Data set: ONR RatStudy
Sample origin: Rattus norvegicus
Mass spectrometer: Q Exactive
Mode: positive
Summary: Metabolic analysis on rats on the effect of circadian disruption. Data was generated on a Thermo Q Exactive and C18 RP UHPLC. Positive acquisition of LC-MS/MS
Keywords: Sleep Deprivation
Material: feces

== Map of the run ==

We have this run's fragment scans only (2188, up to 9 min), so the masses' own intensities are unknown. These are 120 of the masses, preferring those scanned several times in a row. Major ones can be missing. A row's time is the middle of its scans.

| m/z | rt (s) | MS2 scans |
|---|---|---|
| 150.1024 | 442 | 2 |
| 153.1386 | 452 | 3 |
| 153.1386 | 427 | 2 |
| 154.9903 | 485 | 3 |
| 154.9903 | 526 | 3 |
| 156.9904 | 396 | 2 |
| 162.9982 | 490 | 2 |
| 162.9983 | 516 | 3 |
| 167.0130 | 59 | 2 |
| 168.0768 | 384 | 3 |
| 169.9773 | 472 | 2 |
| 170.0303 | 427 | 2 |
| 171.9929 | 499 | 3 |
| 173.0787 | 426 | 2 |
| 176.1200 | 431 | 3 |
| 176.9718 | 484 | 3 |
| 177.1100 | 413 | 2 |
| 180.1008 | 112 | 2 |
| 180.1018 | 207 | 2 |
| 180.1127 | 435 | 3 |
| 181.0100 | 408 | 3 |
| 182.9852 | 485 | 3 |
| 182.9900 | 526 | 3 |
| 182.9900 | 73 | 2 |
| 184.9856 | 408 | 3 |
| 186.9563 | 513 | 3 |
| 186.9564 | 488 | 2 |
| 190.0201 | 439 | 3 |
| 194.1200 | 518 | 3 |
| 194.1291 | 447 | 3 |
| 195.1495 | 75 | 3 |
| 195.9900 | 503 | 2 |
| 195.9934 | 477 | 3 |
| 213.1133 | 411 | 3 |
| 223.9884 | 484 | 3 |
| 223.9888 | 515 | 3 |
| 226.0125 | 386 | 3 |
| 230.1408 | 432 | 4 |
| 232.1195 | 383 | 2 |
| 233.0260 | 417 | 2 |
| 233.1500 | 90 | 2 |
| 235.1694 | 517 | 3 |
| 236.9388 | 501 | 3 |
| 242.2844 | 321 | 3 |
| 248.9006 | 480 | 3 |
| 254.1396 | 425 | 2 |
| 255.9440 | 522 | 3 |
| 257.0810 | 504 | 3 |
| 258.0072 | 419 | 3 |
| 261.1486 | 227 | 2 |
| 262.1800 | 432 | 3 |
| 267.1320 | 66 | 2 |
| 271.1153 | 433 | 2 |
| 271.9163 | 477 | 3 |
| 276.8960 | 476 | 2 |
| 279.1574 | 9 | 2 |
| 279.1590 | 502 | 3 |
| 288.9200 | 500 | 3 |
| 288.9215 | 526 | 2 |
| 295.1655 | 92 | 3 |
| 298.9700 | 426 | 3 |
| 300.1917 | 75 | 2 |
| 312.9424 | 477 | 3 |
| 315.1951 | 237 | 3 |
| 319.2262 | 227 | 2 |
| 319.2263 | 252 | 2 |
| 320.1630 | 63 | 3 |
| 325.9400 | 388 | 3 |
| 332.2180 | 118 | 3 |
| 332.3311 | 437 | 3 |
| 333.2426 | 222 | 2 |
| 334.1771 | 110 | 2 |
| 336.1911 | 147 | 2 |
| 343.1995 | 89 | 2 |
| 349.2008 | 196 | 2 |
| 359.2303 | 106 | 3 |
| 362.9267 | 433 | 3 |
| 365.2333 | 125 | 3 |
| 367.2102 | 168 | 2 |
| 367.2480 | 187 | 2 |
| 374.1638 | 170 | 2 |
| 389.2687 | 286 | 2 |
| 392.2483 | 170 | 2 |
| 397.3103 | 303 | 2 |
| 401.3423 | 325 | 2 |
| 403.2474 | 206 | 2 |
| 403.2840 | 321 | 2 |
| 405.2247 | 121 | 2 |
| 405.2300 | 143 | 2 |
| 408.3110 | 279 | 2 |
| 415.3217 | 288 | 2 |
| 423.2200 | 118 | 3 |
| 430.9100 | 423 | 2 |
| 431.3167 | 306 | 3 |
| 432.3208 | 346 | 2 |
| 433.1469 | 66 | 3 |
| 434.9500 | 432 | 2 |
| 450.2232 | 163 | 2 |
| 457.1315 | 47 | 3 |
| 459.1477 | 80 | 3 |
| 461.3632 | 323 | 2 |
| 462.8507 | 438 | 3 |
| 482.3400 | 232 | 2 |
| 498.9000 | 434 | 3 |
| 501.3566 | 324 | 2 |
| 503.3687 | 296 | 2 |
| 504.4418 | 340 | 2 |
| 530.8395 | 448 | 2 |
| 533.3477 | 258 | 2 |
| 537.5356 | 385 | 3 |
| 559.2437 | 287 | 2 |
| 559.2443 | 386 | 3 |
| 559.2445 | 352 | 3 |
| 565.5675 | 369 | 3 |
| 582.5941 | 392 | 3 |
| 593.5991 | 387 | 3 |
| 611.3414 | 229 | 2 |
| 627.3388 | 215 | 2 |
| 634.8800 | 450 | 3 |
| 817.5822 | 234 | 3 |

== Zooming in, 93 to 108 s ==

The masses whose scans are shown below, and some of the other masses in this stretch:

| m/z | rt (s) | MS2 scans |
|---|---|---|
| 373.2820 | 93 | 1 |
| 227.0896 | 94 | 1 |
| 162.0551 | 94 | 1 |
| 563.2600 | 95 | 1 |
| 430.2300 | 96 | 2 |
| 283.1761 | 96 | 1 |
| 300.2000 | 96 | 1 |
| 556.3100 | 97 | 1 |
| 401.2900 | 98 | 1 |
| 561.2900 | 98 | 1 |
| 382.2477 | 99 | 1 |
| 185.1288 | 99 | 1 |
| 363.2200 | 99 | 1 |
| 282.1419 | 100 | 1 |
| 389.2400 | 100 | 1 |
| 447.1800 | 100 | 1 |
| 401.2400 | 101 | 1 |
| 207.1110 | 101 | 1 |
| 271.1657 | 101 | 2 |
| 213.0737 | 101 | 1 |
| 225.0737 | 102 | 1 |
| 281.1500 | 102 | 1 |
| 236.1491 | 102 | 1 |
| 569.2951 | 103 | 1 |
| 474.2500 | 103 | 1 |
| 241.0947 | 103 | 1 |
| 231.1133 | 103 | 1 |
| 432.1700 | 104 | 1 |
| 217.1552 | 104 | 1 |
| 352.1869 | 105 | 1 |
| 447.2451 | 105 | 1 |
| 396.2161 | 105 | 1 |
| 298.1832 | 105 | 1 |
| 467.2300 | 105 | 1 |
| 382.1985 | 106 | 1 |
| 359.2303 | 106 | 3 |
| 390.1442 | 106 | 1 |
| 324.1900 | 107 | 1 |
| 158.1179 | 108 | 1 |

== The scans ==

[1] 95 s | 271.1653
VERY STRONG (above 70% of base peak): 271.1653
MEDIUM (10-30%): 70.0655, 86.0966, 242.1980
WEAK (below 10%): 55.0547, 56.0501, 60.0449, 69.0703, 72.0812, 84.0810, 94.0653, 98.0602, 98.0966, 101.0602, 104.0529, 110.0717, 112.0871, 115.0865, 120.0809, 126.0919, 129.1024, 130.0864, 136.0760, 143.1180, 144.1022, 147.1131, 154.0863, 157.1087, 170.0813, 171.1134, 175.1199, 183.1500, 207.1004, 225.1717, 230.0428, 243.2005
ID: Tentative composition C13H23N2O4+. This ion alone may not settle the call.
Peak assignments:
m/z 55.0547 C4H7+
m/z 56.0501 C3H6N+
m/z 60.0449 C2H6NO+
m/z 69.0703 C5H9+
m/z 70.0655 C4H8N+
m/z 72.0812 C4H10N+ (C9H13NO4 lost)
m/z 84.0810 C5H10N+ (C8H13NO4 lost)
m/z 86.0966 C5H12N+ (C8H11NO4 lost)
m/z 94.0653 C6H8N+ (C7H15NO4 lost)
m/z 98.0602 C5H8NO+ (C8H15NO3 lost)
m/z 98.0966 C6H12N+ (C7H11NO4 lost)
m/z 101.0602 C5H9O2+ (C8H14N2O2 lost)
m/z 115.0865 C5H11N2O+ (C8H12O3 lost)
m/z 120.0809 C8H10N+ (C5H13NO4 lost)
m/z 126.0919 C7H12NO+ (C6H11NO3 lost)
m/z 129.1024 C6H13N2O+ (C7H10O3 lost)
m/z 130.0864 C6H12NO2+ (C7H11NO2 lost)
m/z 136.0760 C8H10NO+ (C5H13NO3 lost)
m/z 143.1180 C7H15N2O+ (C6H8O3 lost)
m/z 144.1022 C7H14NO2+ (C6H9NO2 lost)
m/z 147.1131 C6H15N2O2+ (C7H8O2 lost)
m/z 154.0863 C8H12NO2+ (C5H11NO2 lost)
m/z 170.0813 C8H12NO3+ (C5H11NO lost)
m/z 171.1134 C8H15N2O2+ (C5H8O2 lost)
m/z 183.1500 C10H19N2O+ (C3H4O3 lost)
m/z 271.1653 C13H23N2O4+ precursor

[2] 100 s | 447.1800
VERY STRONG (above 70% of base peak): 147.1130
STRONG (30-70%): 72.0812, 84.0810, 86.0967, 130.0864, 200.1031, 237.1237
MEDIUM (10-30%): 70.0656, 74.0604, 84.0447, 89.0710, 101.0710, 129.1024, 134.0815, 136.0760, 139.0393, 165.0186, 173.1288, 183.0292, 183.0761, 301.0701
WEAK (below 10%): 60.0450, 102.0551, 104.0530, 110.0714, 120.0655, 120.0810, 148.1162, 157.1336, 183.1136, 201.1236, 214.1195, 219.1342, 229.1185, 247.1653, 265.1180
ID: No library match. Tentative formulas, best first: C19H31N2O8S+ 0.13. Small ions: 147.1130 C6H15N2O2+, 139.0393 C7H7O3+, 136.0760 C8H10NO+, 134.0815 C5H12NO3+, 120.0810 C8H10N+, 120.0655 C4H10NO3+, 102.0551 C4H8NO2+, 101.0710 C4H9N2O+, 89.0710 C3H9N2O+, 86.0967 C5H12N+, 84.0810 C5H10N+, 84.0447 C4H6NO+, 74.0604 C3H8NO+, 72.0812 C4H10N+, 70.0656 C4H8N+, 60.0450 C2H6NO+. Commonly read as 136.0760 (tyrosine immonium), 86.0967 (leucine or isoleucine immonium), 84.0810 (lysine or pipecolate immonium), though other structures fit.

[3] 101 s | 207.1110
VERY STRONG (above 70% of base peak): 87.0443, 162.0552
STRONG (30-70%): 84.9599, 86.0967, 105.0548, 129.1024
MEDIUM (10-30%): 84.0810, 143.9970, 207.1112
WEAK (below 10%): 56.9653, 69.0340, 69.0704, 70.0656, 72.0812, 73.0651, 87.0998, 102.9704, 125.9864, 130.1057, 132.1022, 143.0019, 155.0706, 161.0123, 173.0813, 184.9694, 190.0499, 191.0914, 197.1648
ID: Tentative composition C9H16N2NaO2+. This ion alone may not settle the call.
Peak assignments:
m/z 69.0340 C4H5O+ (C5H11N2NaO lost)
m/z 84.0810 C5H10N+ (C4H6NNaO2 lost)
m/z 86.0967 C5H12N+ (C4H4NNaO2 lost)
m/z 87.0443 C4H7O2+ (C5H9N2Na lost)
m/z 129.1024 C6H13N2O+ (C3H3NaO lost)
m/z 132.1022 C6H14NO2+ (C3H2NNa lost)
m/z 207.1112 C9H16N2NaO2+ precursor

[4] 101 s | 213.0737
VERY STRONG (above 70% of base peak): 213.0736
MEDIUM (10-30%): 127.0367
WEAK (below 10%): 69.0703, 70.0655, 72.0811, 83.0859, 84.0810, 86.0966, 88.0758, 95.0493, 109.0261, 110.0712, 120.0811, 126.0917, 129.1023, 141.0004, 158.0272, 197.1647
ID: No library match. No confident formula. Small ions: 120.0811 C8H10N+, 110.0712 C5H8N3+, 83.0859 C6H11+, 70.0655 C4H8N+, 69.0703 C5H9+.

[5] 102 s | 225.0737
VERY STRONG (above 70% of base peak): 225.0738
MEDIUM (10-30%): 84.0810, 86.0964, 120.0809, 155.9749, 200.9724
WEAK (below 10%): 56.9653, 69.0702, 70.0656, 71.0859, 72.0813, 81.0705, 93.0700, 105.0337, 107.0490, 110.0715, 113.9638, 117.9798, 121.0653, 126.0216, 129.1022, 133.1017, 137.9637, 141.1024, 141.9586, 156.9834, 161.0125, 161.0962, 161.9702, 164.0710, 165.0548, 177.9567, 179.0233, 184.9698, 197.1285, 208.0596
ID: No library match. No confident formula. Small ions: 120.0809 C8H10N+, 93.0700 C7H9+, 81.0705 C6H9+, 72.0813 C4H10N+, 71.0859 C5H11+, 70.0656 C4H8N+, 69.0702 C5H9+. Commonly read as 120.0809 (phenylalanine immonium), though other structures fit.

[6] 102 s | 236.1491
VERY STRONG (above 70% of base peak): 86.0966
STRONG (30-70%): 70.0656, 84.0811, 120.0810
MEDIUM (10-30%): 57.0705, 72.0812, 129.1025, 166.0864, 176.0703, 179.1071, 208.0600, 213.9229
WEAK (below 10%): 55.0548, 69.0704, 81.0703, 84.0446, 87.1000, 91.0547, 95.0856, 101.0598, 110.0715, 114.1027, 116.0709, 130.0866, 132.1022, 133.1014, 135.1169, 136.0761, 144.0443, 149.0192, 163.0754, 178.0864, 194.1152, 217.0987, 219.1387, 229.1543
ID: Tentative composition C10H22NO5+. This ion alone may not settle the call.
Peak assignments:
m/z 55.0548 C4H7+ (C6H15NO5 lost)
m/z 57.0705 C4H9+ (C6H13NO5 lost)
m/z 69.0704 C5H9+ (C5H13NO5 lost)
m/z 70.0656 C4H8N+ (C6H14O5 lost)
m/z 72.0812 C4H10N+ (C6H12O5 lost)
m/z 81.0703 C6H9+
m/z 84.0446 C4H6NO+
m/z 84.0811 C5H10N+ (C5H12O5 lost)
m/z 86.0966 C5H12N+ (C5H10O5 lost)
m/z 95.0856 C7H11+
m/z 101.0598 C5H9O2+ (C5H13NO3 lost)
m/z 116.0709 C5H10NO2+ (C5H12O3 lost)
m/z 120.0810 C8H10N+
m/z 130.0866 C6H12NO2+ (C4H10O3 lost)
m/z 166.0864 C9H12NO2+

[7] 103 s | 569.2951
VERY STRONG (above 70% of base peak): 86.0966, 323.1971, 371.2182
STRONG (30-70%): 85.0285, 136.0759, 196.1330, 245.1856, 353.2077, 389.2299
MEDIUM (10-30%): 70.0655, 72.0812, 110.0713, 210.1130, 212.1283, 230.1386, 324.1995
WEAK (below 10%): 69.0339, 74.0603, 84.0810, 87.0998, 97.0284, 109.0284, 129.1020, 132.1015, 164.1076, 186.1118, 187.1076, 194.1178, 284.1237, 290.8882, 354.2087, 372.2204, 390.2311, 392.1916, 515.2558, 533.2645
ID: Tentative composition C24H45N2O13+.
Peak assignments:
m/z 69.0339 C4H5O+
m/z 70.0655 C4H8N+
m/z 72.0812 C4H10N+
m/z 74.0603 C3H8NO+
m/z 84.0810 C5H10N+
m/z 85.0285 C4H5O2+
m/z 86.0966 C5H12N+
m/z 97.0284 C5H5O2+
m/z 109.0284 C6H5O2+
m/z 129.1020 C6H13N2O+
m/z 132.1015 C6H14NO2+
m/z 136.0759 C8H10NO+
m/z 164.1076 C10H14NO+
m/z 186.1118 C9H16NO3+
m/z 187.1076 C8H15N2O3+
m/z 194.1178 C11H16NO2+
m/z 196.1330 C11H18NO2+
m/z 210.1130 C11H16NO3+
m/z 212.1283 C11H18NO3+
m/z 230.1386 C11H20NO4+
m/z 245.1856 C12H25N2O3+
m/z 371.2182 C18H31N2O6+ (C6H14O7 lost)
m/z 389.2299 C18H33N2O7+ (C6H12O6 lost)
m/z 392.1916 C17H30NO9+ (C7H15NO4 lost)

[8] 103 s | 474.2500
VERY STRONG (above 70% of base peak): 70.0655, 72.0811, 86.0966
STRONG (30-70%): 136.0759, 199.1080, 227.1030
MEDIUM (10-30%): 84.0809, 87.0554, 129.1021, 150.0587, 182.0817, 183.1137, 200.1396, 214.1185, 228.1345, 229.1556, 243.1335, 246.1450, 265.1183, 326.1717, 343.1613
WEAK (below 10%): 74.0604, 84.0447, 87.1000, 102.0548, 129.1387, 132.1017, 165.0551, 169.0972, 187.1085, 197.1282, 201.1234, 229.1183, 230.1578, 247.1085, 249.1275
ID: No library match. No confident formula. Small ions: 129.1387 C7H17N2+, 102.0548 C4H8NO2+, 87.0554 C3H7N2O+, 86.0966 C5H12N+, 84.0809 C5H10N+, 84.0447 C4H6NO+, 74.0604 C3H8NO+, 72.0811 C4H10N+, 70.0655 C4H8N+. Commonly read as 86.0966 (leucine or isoleucine immonium), 70.0655 (proline immonium), though other structures fit.

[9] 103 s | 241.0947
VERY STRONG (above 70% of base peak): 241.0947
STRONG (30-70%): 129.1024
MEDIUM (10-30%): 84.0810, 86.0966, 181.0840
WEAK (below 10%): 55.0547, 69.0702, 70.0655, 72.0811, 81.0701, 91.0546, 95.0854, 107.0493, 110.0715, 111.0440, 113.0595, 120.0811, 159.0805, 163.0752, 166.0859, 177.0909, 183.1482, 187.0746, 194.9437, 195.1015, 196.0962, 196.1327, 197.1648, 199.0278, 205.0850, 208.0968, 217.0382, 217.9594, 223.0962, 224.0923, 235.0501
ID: Tentative composition C12H14N2NaO2+. This ion alone may not settle the call.

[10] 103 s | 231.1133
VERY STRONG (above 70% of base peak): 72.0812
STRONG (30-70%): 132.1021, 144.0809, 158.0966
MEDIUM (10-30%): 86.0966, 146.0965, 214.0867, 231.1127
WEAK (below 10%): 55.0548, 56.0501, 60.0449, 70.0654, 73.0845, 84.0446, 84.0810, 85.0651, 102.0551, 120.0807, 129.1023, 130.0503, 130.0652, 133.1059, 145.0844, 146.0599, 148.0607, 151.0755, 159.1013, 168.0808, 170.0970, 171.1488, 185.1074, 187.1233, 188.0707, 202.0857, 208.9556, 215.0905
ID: Tentatively Tetrahydroharman-3-carboxylic acid, CC1NC(C(=O)O)Cc2c1[nH]c1ccccc21 (C13H14N2O2, [M+H]+). Class: Harmala alkaloids.
Possible structures for C13H14N2O2 [M+H]+ (probability):
Tetrahydroharman-3-carboxylic acid, CC1NC(C(=O)O)Cc2c1[nH]c1ccccc21 (0.65)
none of these (0.35)
Peak assignments:
m/z 60.0449 C2H6NO+ (C11H9NO lost)
m/z 72.0812 C4H10N+ (C9H5NO2 lost)
m/z 84.0810 C5H10N+ (C8H5NO2 lost)
m/z 130.0652 C9H8N+ (C4H7NO2 lost)
m/z 144.0809 C10H10N+ (C3H5NO2 lost)
m/z 146.0965 C10H12N+ (C3H3NO2 lost)
m/z 158.0966 C11H12N+ (C2H3NO2 lost)
m/z 168.0808 C12H10N+ (CH5NO2 lost)
m/z 185.1074 C12H13N2+ (CH2O2 lost)
m/z 188.0707 C11H10NO2+ (C2H5N lost)
m/z 202.0857 C12H12NO2+ (CH3N lost)
m/z 214.0867 C13H12NO2+ (NH3 lost)
m/z 231.1127 C13H15N2O2+ precursor

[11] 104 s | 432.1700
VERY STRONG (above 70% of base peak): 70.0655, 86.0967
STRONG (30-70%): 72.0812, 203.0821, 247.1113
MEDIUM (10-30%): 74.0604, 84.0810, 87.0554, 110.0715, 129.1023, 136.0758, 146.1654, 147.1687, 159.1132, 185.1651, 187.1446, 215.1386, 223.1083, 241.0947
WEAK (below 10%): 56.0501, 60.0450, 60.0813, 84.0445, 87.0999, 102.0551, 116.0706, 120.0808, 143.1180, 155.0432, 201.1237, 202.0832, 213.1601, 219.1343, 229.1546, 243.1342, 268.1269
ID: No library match. Tentative formulas, best first: C20H26N5O4S+ 0.29. Small ions: 146.1654 C7H20N3+, 120.0808 C8H10N+, 116.0706 C5H10NO2+, 102.0551 C4H8NO2+, 87.0554 C3H7N2O+, 86.0967 C5H12N+, 84.0810 C5H10N+, 84.0445 C4H6NO+, 74.0604 C3H8NO+, 72.0812 C4H10N+, 70.0655 C4H8N+, 60.0813 C3H10N+, 60.0450 C2H6NO+, 56.0501 C3H6N+. Commonly read as 86.0967 (leucine or isoleucine immonium), 84.0810 (lysine or pipecolate immonium), 70.0655 (proline immonium), though other structures fit.

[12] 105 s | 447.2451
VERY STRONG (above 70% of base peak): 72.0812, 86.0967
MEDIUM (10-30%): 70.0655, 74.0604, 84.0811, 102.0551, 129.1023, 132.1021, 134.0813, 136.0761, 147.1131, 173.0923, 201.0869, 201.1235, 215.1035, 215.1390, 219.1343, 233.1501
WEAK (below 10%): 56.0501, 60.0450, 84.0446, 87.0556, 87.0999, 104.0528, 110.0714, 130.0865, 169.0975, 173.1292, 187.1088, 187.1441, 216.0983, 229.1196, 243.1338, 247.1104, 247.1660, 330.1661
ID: C19H35N4O8+; most likely C19H34N4O8 as [M+H]+. No structure assigned.
Peak assignments:
m/z 56.0501 C3H6N+
m/z 60.0450 C2H6NO+
m/z 70.0655 C4H8N+
m/z 72.0812 C4H10N+
m/z 74.0604 C3H8NO+
m/z 84.0446 C4H6NO+
m/z 84.0811 C5H10N+
m/z 86.0967 C5H12N+
m/z 87.0556 C3H7N2O+
m/z 102.0551 C4H8NO2+
m/z 110.0714 C5H8N3+
m/z 129.1023 C6H13N2O+
m/z 130.0865 C6H12NO2+
m/z 132.1021 C6H14NO2+
m/z 134.0813 C5H12NO3+
m/z 136.0761 C8H10NO+
m/z 147.1131 C6H15N2O2+
m/z 169.0975 C8H13N2O2+
m/z 173.0923 C7H13N2O3+
m/z 173.1292 C8H17N2O2+
m/z 187.1088 C8H15N2O3+
m/z 187.1441 C9H19N2O2+
m/z 201.0869 C8H13N2O4+
m/z 201.1235 C9H17N2O3+
m/z 215.1035 C9H15N2O4+
m/z 215.1390 C10H19N2O3+
m/z 216.0983 C8H14N3O4+
m/z 219.1343 C9H19N2O4+
m/z 229.1196 C10H17N2O4+
m/z 233.1501 C10H21N2O4+
m/z 243.1338 C11H19N2O4+
m/z 247.1660 C11H23N2O4+
m/z 330.1661 C14H24N3O6+ (C5H11NO2 lost)

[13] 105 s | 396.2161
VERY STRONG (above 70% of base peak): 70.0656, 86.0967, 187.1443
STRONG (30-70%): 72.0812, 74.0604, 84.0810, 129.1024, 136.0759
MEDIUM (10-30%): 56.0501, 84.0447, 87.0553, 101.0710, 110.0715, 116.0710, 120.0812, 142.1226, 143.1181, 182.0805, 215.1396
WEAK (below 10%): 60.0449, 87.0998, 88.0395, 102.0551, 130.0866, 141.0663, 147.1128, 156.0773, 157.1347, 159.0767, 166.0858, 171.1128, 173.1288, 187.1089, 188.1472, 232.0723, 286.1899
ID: C19H30N3O6+; most likely C19H29N3O6 as [M+H]+. No structure assigned. Class: Polypeptides.
Possible structures for C19H29N3O6 [M+H]+ (probability):
Thr-Leu-Tyr, CC(C)CC(NC(=O)C(N)C(C)O)C(=O)NC(Cc1ccc(O)cc1)C(=O)O (0.27)
Thr-Ile-Tyr, CCC(C)C(NC(=O)C(N)C(C)O)C(=O)NC(Cc1ccc(O)cc1)C(=O)O (0.11)
none of these (0.62)
Peak assignments:
m/z 56.0501 C3H6N+
m/z 60.0449 C2H6NO+
m/z 70.0656 C4H8N+
m/z 72.0812 C4H10N+
m/z 74.0604 C3H8NO+
m/z 84.0447 C4H6NO+
m/z 84.0810 C5H10N+
m/z 86.0967 C5H12N+
m/z 87.0553 C3H7N2O+
m/z 88.0395 C3H6NO2+
m/z 101.0710 C4H9N2O+
m/z 102.0551 C4H8NO2+
m/z 110.0715 C5H8N3+
m/z 116.0710 C5H10NO2+
m/z 120.0812 C8H10N+
m/z 129.1024 C6H13N2O+
m/z 130.0866 C6H12NO2+
m/z 136.0759 C8H10NO+
m/z 141.0663 C6H9N2O2+
m/z 142.1226 C8H16NO+
m/z 143.1181 C7H15N2O+
m/z 147.1128 C6H15N2O2+
m/z 156.0773 C6H10N3O2+
m/z 159.0767 C6H11N2O3+
m/z 166.0858 C9H12NO2+
m/z 171.1128 C8H15N2O2+
m/z 173.1288 C8H17N2O2+
m/z 182.0805 C9H12NO3+
m/z 187.1089 C8H15N2O3+
m/z 187.1443 C9H19N2O2+
m/z 215.1396 C10H19N2O3+ (C9H11NO3 lost)

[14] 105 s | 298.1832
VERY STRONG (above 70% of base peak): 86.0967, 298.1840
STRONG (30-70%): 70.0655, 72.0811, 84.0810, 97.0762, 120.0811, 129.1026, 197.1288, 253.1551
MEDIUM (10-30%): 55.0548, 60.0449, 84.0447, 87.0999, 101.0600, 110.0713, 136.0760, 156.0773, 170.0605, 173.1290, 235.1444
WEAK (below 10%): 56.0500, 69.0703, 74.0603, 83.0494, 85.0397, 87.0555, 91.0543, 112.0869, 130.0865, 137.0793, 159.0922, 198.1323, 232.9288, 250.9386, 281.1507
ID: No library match. No confident formula. Small ions: 136.0760 C8H10NO+, 120.0811 C8H10N+, 101.0600 C5H9O2+, 97.0762 C5H9N2+, 86.0967 C5H12N+, 84.0810 C5H10N+, 84.0447 C4H6NO+, 74.0603 C3H8NO+, 72.0811 C4H10N+, 70.0655 C4H8N+, 69.0703 C5H9+, 60.0449 C2H6NO+, 55.0548 C4H7+. Commonly read as 136.0760 (tyrosine immonium), 120.0811 (phenylalanine immonium), 86.0967 (leucine or isoleucine immonium), though other structures fit.

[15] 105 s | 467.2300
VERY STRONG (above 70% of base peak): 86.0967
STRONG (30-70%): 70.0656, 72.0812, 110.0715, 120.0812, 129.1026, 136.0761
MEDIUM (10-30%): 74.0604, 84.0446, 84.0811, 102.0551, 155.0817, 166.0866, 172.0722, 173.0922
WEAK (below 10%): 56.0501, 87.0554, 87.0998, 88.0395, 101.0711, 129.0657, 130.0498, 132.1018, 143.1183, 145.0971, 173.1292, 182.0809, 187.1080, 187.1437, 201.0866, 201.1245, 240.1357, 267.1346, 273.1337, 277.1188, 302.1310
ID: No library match. No confident formula. Small ions: 173.0922 C7H13N2O3+, 145.0971 C6H13N2O2+, 136.0761 C8H10NO+, 129.1026 C6H13N2O+, 120.0812 C8H10N+, 102.0551 C4H8NO2+, 101.0711 C4H9N2O+, 87.0554 C3H7N2O+, 86.0967 C5H12N+, 84.0811 C5H10N+, 84.0446 C4H6NO+, 74.0604 C3H8NO+, 72.0812 C4H10N+, 70.0656 C4H8N+, 56.0501 C3H6N+. Commonly read as 136.0761 (tyrosine immonium), 120.0812 (phenylalanine immonium), 86.0967 (leucine or isoleucine immonium), though other structures fit.

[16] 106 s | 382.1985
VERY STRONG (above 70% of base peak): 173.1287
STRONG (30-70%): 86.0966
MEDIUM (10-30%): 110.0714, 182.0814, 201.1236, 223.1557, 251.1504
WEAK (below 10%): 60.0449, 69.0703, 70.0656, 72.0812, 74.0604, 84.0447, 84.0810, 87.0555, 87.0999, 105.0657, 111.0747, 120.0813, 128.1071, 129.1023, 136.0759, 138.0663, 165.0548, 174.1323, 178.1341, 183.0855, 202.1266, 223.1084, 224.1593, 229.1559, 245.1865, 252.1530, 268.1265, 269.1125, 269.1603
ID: C18H28N3O6+; most likely C18H27N3O6 as [M+H]+. No structure assigned. Class: Polypeptides.
Peak assignments:
m/z 60.0449 C2H6NO+
m/z 70.0656 C4H8N+
m/z 86.0966 C5H12N+
m/z 87.0555 C3H7N2O+
m/z 110.0714 C5H8N3+
m/z 128.1071 C7H14NO+
m/z 136.0759 C8H10NO+
m/z 165.0548 C9H9O3+
m/z 173.1287 C8H17N2O2+
m/z 178.1341 C10H16N3+
m/z 182.0814 C9H12NO3+
m/z 201.1236 C9H17N2O3+ (C9H11NO3 lost)
m/z 223.1557 C13H21NO2+•
m/z 251.1504 C11H23O6+ (C7H5N3 lost)
m/z 269.1125 C12H17N2O5+ (C6H11NO lost)

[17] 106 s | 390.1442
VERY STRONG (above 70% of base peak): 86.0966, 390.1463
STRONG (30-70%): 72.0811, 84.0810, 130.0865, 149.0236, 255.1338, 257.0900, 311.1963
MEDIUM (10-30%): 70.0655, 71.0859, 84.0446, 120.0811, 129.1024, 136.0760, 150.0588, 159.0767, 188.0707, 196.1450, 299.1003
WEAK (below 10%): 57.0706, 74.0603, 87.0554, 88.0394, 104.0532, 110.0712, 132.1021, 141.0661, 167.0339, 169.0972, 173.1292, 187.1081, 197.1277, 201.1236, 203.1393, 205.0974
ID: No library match. No confident formula. Small ions: 141.0661 C6H9N2O2+, 136.0760 C8H10NO+, 132.1021 C6H14NO2+, 130.0865 C6H12NO2+, 120.0811 C8H10N+, 110.0712 C5H8N3+, 88.0394 C3H6NO2+, 87.0554 C3H7N2O+, 86.0966 C5H12N+, 84.0810 C5H10N+, 84.0446 C4H6NO+, 74.0603 C3H8NO+, 72.0811 C4H10N+, 71.0859 C5H11+, 70.0655 C4H8N+, 57.0706 C4H9+. Commonly read as 136.0760 (tyrosine immonium), 120.0811 (phenylalanine immonium), 86.0966 (leucine or isoleucine immonium), though other structures fit.

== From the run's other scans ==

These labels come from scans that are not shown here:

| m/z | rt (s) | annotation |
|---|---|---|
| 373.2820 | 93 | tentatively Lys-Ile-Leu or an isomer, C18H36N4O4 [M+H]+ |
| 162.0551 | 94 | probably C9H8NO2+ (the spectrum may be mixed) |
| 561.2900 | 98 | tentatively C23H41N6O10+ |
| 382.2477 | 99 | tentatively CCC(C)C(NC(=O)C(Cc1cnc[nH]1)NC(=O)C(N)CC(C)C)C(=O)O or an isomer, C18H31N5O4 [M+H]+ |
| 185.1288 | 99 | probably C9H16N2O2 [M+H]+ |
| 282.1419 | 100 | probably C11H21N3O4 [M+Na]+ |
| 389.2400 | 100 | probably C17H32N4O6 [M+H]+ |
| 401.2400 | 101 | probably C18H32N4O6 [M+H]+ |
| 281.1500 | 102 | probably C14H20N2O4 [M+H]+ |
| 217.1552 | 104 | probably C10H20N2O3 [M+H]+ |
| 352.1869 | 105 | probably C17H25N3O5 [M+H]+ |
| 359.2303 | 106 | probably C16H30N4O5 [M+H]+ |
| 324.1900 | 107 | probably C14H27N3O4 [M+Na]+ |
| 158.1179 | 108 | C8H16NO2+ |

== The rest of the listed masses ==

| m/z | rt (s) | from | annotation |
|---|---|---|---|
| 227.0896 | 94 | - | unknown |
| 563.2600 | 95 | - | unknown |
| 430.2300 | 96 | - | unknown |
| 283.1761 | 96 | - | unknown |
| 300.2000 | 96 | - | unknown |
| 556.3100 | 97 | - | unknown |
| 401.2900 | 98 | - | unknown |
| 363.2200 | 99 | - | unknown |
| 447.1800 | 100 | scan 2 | unknown |
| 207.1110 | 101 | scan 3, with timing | probably [M+Na]+ of the molecule that gives 185.1288 (C9H16N2O2) |
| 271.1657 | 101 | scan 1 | tentatively C13H23N2O4+ |
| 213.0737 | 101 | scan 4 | unknown |
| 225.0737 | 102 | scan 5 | unknown |
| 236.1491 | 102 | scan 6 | tentatively C10H22NO5+ |
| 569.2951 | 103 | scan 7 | tentatively C24H45N2O13+ |
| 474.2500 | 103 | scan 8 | unknown |
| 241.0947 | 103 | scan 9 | tentatively C12H14N2NaO2+ |
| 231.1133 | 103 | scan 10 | tentatively Tetrahydroharman-3-carboxylic acid, C13H14N2O2 [M+H]+ |
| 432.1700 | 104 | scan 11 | unknown |
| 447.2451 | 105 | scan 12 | probably C19H34N4O8 [M+H]+ |
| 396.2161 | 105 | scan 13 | probably C19H29N3O6 [M+H]+ |
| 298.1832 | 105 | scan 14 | unknown |
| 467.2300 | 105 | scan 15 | unknown |
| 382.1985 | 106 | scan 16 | probably C18H27N3O6 [M+H]+ |
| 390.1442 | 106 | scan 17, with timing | probably [M+K]+ of the molecule that gives 352.1869 (C17H25N3O5) |

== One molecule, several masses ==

- At 99 s, 2 masses probably come from one molecule, C9H16N2O2: 185.1288 [M+H]+ and 207.1110 [M+Na]+.
- At 105 s, 2 masses probably come from one molecule, C17H25N3O5: 352.1869 [M+H]+ and 390.1442 [M+K]+.